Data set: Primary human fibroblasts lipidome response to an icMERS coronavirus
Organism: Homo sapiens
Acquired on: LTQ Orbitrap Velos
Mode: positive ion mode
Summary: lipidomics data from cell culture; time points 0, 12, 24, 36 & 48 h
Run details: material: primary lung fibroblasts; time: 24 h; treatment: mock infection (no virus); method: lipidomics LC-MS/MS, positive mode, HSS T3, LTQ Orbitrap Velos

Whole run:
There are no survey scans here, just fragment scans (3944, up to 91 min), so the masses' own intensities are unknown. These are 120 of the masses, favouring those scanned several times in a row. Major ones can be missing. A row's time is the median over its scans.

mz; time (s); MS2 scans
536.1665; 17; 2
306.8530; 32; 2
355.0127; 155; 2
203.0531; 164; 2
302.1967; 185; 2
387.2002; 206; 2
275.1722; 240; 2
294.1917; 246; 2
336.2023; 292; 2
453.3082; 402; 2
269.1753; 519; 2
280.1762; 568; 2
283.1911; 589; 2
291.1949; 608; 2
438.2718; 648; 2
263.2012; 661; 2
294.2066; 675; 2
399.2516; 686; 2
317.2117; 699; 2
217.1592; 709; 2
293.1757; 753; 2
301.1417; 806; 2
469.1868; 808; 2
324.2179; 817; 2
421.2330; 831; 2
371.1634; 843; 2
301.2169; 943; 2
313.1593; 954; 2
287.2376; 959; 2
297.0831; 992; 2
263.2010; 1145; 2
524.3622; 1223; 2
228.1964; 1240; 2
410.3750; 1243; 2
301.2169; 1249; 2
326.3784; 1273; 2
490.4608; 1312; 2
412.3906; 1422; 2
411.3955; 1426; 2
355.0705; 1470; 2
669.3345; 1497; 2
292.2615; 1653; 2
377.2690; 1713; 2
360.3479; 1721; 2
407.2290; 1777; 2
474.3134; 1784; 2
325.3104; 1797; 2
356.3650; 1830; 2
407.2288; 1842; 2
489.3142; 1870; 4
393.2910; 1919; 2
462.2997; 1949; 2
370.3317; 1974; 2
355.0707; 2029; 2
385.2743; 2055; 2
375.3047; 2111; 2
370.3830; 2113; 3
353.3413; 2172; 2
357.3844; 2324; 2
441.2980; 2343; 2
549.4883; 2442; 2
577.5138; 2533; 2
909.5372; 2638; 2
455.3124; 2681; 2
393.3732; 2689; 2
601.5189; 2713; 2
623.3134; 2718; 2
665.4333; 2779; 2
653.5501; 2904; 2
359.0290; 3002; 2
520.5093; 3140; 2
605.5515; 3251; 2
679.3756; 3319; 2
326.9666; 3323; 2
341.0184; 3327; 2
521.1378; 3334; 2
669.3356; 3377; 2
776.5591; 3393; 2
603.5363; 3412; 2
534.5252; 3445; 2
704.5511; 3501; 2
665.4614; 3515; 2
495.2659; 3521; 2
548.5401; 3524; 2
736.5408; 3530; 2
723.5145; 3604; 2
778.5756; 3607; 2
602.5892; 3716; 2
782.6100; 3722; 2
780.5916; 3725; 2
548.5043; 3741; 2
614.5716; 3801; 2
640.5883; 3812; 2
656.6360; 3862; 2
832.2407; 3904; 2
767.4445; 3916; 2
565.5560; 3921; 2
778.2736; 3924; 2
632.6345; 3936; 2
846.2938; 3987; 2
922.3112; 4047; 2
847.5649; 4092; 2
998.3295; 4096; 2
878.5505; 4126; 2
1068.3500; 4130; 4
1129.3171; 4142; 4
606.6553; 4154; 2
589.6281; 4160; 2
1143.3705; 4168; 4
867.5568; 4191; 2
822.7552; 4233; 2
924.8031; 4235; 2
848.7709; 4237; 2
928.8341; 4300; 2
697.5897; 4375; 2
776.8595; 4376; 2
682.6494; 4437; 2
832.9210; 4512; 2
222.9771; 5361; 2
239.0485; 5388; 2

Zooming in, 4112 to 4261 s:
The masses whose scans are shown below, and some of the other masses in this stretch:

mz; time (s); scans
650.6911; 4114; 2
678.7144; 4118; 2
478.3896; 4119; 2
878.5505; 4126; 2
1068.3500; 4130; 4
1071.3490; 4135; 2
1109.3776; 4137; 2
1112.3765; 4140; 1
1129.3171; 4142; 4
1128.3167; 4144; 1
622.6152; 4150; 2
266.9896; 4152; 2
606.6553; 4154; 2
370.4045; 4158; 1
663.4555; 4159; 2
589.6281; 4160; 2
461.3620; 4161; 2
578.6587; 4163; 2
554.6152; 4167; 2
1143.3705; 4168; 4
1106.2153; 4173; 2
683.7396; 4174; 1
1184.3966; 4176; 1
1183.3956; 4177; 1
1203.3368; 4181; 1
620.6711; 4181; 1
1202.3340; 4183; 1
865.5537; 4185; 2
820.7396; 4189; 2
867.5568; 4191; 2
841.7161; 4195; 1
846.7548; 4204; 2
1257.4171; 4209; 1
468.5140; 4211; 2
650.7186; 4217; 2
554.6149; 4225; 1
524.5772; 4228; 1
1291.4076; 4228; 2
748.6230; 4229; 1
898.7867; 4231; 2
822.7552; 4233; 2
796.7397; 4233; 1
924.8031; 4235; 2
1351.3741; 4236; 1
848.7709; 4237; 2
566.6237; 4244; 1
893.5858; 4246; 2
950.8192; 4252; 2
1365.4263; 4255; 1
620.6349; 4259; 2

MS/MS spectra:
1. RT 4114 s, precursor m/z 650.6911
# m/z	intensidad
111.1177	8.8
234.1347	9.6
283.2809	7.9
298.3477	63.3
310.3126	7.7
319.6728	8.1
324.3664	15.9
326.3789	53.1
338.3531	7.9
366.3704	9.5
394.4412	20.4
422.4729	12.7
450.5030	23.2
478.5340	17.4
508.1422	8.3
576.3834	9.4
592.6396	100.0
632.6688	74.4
Likely inorganic or metal-containing ion. A better scan would help confirm this.

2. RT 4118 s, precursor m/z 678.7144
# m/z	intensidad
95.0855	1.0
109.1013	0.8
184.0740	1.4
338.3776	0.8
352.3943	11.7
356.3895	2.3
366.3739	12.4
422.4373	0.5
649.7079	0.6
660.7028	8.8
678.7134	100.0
Likely inorganic or metal-containing ion. A better scan would help confirm this.

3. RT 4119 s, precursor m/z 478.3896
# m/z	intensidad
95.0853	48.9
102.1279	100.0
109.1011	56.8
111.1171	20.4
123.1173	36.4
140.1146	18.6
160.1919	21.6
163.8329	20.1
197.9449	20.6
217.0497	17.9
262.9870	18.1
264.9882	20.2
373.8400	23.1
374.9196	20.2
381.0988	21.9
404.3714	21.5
Ion formula C29H52NO4+; adduct and structure open.
Peak assignments:
- 95.0853 = C7H11+
- 102.1279 = C6H16N+
- 109.1011 = C8H13+
- 111.1171 = C8H15+
- 123.1173 = C9H15+

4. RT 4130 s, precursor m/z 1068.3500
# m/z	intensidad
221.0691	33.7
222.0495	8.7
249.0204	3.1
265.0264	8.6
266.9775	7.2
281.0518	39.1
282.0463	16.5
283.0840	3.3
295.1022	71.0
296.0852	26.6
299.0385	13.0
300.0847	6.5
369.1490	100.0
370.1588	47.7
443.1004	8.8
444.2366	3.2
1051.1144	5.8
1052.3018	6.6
Likely siloxane background ion. A better scan would help confirm this.

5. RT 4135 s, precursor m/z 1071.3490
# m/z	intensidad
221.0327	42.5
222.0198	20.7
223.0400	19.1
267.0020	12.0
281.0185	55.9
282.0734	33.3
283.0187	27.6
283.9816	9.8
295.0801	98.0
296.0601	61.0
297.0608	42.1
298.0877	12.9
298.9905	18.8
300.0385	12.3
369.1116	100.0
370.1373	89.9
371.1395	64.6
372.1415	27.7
Likely siloxane background ion. A better scan would help confirm this.

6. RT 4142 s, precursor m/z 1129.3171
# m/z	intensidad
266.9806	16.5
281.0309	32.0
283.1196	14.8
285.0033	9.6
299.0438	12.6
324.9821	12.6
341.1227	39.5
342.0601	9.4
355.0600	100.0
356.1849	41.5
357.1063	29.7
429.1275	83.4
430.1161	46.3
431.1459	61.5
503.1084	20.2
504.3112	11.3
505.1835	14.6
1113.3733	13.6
Likely siloxane background ion. A better scan would help confirm this.

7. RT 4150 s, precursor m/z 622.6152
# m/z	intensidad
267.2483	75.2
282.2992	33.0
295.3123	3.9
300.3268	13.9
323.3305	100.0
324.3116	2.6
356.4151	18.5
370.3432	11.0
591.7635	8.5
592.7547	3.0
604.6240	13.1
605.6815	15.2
Best ion formula, uncertain: C40H80NO3+.

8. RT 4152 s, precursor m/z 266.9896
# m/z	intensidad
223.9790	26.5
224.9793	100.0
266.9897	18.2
Likely inorganic or metal-containing ion.

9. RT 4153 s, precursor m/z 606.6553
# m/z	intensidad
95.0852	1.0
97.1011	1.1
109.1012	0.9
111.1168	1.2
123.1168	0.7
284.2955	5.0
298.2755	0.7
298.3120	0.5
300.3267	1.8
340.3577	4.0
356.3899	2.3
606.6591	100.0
Ranked ion formulas (unconfirmed): C41H84NO+ 0.85. If C41H84NO+: fragment formulas: 356.3899 C23H50NO+, 340.3577 C22H46NO+, 300.3267 C19H42NO+, 298.3120 C19H40NO+, 284.2955 C18H38NO+, 123.1168 C9H15+, 111.1168 C8H15+, 109.1012 C8H13+, 97.1011 C7H13+, 95.0852 C7H11+. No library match.

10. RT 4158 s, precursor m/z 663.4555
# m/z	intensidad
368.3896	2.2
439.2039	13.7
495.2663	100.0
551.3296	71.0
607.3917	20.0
Likely Tris(2,4-di-tert-butylphenyl)phosphate, CC(C)(C)c1ccc(OP(=O)(Oc2ccc(C(C)(C)C)cc2C(C)(C)C)Oc2ccc(C(C)(C)C)cc2C(C)(C)C)c(C(C)(C)C)c1 (C42H63O4P, [M+H]+). Likely class: Organic phosphoric acids and derivatives.
Structure candidates for C42H63O4P [M+H]+, most likely first:
- Tris(2,4-di-tert-butylphenyl)phosphate, CC(C)(C)c1ccc(OP(=O)(Oc2ccc(C(C)(C)C)cc2C(C)(C)C)Oc2ccc(C(C)(C)C)cc2C(C)(C)C)c(C(C)(C)C)c1: 80%
- tris(3,5-ditert-butylphenyl) phosphate, CC(C)(C)c1cc(OP(=O)(Oc2cc(C(C)(C)C)cc(C(C)(C)C)c2)Oc2cc(C(C)(C)C)cc(C(C)(C)C)c2)cc(C(C)(C)C)c1: 4%
- not listed: 16%
Peak assignments:
- 439.2039 = C26H32O4P+
- 495.2663 = C30H40O4P+
- 551.3296 = C34H48O4P+
- 607.3917 = C38H56O4P+ (loss of C4H8)

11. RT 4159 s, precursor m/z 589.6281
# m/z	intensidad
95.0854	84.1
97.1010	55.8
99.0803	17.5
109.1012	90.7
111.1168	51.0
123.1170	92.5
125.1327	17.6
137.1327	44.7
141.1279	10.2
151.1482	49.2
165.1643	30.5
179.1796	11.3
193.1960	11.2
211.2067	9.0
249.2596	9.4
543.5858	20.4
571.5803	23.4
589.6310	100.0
Best ion formula, uncertain: C41H81O+.
Peak assignments:
- 95.0854 = C7H11+
- 97.1010 = C7H13+
- 99.0803 = C6H11O+
- 109.1012 = C8H13+
- 111.1168 = C8H15+
- 123.1170 = C9H15+
- 125.1327 = C9H17+
- 137.1327 = C10H17+
- 141.1279 = C9H17O+
- 151.1482 = C11H19+
- 165.1643 = C12H21+
- 179.1796 = C13H23+
- 193.1960 = C14H25+
- 211.2067 = C14H27O+
- 543.5858 = C39H75+ (loss of C2H6O)
- 589.6310 = precursor

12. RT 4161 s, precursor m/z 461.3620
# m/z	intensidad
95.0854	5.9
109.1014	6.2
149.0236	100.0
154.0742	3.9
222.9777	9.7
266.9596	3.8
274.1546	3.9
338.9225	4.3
Best ion formula, uncertain: C29H49O4+.
Structure candidates for C29H48O4 [M+H]+, most likely first:
- 1-O-decyl 2-O-undecyl benzene-1,2-dicarboxylate, CCCCCCCCCCCOC(=O)c1ccccc1C(=O)OCCCCCCCCCC: 18%
- not listed: 82%
Peak assignments:
- 95.0854 = C7H11+
- 109.1014 = C8H13+
- 149.0236 = C8H5O3+

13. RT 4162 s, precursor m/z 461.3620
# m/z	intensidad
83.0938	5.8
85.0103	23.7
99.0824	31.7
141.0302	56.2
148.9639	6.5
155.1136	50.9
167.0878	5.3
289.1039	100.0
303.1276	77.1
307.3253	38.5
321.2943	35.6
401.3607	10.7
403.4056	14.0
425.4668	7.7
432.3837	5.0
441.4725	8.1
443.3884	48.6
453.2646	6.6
Best ion formula, uncertain: C29H49O4+. A better scan would help confirm this. Some main peaks are unassigned, so the spectrum may be mixed.

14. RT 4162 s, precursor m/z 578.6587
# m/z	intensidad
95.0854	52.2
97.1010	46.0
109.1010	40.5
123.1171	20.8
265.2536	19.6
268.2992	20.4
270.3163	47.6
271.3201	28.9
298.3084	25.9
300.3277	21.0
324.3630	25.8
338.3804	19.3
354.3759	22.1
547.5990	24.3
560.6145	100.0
Small ions: 123.1171 C9H15+, 109.1010 C8H13+, 97.1010 C7H13+, 95.0854 C7H11+. Formula: undetermined. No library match.

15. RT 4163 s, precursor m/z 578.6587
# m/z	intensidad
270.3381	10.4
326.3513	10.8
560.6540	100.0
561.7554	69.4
Likely inorganic or metal-containing ion.

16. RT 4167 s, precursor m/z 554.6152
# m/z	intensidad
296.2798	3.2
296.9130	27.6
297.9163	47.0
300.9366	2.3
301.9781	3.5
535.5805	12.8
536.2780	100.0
Likely inorganic or metal-containing ion.

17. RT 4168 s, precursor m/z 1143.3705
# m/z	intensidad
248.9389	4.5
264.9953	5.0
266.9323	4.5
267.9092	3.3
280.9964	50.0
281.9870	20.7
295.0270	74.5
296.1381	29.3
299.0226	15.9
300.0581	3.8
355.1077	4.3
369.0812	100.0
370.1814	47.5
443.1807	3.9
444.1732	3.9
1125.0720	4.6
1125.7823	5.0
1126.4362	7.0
Likely siloxane background ion. A better scan would help confirm this.

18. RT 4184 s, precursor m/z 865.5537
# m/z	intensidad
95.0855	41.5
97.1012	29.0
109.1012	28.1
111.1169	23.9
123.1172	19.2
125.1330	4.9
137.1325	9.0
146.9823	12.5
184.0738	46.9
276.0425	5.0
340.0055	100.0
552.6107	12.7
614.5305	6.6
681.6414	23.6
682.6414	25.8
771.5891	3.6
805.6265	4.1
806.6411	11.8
Small ions: 137.1325 C10H17+, 123.1172 C9H15+, 111.1169 C8H15+, 109.1012 C8H13+, 97.1012 C7H13+, 95.0855 C7H11+. Formula: undetermined. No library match.

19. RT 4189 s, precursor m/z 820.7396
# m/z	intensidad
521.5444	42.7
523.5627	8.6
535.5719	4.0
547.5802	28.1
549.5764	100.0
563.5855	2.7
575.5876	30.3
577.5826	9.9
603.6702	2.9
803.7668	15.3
Best ion formula, uncertain: C51H98NO6+.

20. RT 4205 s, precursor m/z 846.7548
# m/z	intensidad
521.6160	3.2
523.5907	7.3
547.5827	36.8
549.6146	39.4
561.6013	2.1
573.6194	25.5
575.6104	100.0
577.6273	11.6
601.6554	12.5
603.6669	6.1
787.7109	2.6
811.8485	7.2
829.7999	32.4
Best ion formula, uncertain: C53H100NO6+.

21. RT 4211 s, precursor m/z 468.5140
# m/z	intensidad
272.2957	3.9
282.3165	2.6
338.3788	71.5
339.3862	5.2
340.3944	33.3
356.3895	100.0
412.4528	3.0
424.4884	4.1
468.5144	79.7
C31H66NO+; most likely C31H66NO as [M]+. No structure assigned.
Peak assignments:
- 338.3788 = C23H48N+
- 340.3944 = C23H50N+
- 356.3895 = C23H50NO+
- 424.4884 = C29H62N+ (loss of C2H4O)
- 468.5144 = precursor

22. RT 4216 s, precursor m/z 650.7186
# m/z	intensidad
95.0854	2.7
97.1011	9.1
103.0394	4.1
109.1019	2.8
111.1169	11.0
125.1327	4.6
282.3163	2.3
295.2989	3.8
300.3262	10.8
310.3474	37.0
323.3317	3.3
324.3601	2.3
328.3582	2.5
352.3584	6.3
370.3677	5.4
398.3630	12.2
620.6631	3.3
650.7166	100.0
Likely inorganic or metal-containing ion. A better scan would help confirm this.

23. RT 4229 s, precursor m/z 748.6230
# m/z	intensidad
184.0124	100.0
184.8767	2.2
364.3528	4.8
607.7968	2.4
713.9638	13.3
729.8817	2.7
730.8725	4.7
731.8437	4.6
Best ion formula, uncertain: C42H87NO7P+. A better scan would help confirm this.

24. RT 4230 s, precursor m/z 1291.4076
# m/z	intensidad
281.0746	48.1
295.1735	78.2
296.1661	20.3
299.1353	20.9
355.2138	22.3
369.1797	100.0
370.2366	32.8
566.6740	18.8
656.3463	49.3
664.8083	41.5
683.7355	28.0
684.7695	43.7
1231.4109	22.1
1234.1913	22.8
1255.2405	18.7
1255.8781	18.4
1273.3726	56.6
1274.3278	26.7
Likely siloxane background ion. A better scan would help confirm this.

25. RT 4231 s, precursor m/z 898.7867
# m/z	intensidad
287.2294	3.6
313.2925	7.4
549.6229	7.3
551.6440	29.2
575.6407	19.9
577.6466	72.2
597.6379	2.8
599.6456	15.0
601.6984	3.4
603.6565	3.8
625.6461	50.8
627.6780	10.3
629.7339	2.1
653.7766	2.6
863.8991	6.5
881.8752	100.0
Best ion formula, uncertain: C57H104NO6+.

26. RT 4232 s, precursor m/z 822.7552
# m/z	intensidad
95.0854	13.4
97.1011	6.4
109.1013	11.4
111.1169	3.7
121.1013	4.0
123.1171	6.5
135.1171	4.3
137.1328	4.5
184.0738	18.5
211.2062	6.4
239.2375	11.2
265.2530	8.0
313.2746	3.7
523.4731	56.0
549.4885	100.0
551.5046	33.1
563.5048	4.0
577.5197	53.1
Level 3: TG 48:1 | C51H96O6 | [M+NH4]+.
Peak assignments:
- 95.0854 = C7H11+
- 97.1011 = C7H13+
- 109.1013 = C8H13+
- 121.1013 = C9H13+
- 123.1171 = C9H15+
- 135.1171 = C10H15+
- 137.1328 = C10H17+
- 211.2062 = C14H27O+
- 239.2375 = C16H31O+
- 265.2530 = C18H33O+
- 523.4731 = C33H63O4+
- 549.4885 = C35H65O4+
- 551.5046 = C35H67O4+
- 563.5048 = C36H67O4+
- 577.5197 = C37H69O4+

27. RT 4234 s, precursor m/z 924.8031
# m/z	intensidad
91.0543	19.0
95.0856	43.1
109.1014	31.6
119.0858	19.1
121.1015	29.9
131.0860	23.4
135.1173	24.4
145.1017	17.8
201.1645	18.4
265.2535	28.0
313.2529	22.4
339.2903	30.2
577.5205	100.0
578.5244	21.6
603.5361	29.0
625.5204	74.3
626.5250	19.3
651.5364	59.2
Level 3: TG 56:6 | C59H102O6 | [M+NH4]+.
Peak assignments:
- 91.0543 = C7H7+
- 95.0856 = C7H11+
- 109.1014 = C8H13+
- 119.0858 = C9H11+
- 121.1015 = C9H13+
- 131.0860 = C10H11+
- 135.1173 = C10H15+
- 145.1017 = C11H13+
- 201.1645 = C15H21+
- 265.2535 = C18H33O+
- 313.2529 = C22H33O+
- 339.2903 = C21H39O3+
- 577.5205 = C37H69O4+
- 603.5361 = C39H71O4+
- 625.5204 = C41H69O4+
- 651.5364 = C43H71O4+

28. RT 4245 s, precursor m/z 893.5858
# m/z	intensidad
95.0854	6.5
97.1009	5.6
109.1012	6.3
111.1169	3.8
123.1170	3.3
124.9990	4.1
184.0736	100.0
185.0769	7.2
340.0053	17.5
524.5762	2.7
Small ions: 109.1012 C8H13+, 97.1009 C7H13+, 95.0854 C7H11+. Formula: undetermined. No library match.

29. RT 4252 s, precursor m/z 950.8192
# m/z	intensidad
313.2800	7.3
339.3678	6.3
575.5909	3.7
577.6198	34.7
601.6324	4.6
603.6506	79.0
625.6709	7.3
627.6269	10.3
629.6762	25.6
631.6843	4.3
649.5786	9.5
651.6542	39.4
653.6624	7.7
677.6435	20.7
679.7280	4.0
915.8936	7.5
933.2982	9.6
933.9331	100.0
Ion formula C61H108NO6+; adduct and structure open.

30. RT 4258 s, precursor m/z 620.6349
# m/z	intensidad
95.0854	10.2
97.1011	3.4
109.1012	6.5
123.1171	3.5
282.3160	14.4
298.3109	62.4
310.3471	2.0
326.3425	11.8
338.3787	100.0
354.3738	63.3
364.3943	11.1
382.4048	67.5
Ion formula C41H82NO2+; adduct and structure open.
Peak assignments:
- 95.0854 = C7H11+
- 109.1012 = C8H13+
- 282.3160 = C19H40N+
- 298.3109 = C19H40NO+
- 326.3425 = C21H44NO+
- 338.3787 = C23H48N+
- 354.3738 = C23H48NO+
- 364.3943 = C25H50N+
- 382.4048 = C25H52NO+

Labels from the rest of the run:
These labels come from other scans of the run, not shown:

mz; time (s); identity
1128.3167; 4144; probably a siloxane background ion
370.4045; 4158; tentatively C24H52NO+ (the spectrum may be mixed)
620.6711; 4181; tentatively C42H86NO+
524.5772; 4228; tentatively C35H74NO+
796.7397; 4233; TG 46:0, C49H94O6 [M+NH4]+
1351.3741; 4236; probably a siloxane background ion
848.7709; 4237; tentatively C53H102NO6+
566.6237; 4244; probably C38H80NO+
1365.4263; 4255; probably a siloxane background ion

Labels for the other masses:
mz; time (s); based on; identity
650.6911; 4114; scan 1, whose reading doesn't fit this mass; not assigned
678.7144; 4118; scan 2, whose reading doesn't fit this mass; not assigned
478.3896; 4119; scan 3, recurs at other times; C29H52NO4+ (perhaps background, or a peak's tail)
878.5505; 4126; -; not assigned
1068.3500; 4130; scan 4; probably a siloxane background ion
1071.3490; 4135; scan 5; probably a siloxane background ion
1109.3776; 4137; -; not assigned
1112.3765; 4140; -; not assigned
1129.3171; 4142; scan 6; probably a siloxane background ion
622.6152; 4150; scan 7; tentatively C40H80NO3+
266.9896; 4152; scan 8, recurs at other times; probably an inorganic or metal-containing ion (perhaps background, or a peak's tail)
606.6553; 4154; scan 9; not assigned
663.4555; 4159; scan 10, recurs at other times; likely Tris(2,4-di-tert-butylphenyl)phosphate, C42H63O4P [M+H]+, usually a lab contaminant (perhaps background, or a peak's tail)
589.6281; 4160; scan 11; tentatively C41H81O+
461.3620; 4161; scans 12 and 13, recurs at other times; tentatively C29H49O4+ (perhaps background, or a peak's tail)
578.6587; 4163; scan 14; not assigned
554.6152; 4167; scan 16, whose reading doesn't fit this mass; not assigned
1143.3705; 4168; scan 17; probably a siloxane background ion
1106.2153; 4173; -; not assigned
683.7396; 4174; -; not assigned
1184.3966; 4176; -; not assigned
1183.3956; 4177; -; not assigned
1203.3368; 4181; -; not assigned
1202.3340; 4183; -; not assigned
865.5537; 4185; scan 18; not assigned
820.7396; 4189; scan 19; tentatively C51H98NO6+
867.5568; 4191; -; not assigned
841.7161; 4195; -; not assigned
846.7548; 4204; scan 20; tentatively C53H100NO6+
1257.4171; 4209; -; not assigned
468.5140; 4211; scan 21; probably C31H66NO [M]+
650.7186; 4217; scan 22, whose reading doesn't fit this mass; not assigned
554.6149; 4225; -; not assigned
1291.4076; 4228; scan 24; probably a siloxane background ion
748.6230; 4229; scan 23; tentatively C42H87NO7P+
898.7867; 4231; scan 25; tentatively C57H104NO6+
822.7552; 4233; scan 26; TG 48:1, C51H96O6 [M+NH4]+
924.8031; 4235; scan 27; TG 56:6, C59H102O6 [M+NH4]+
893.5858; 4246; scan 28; not assigned
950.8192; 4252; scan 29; probably C61H108NO6+
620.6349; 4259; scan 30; C41H82NO2+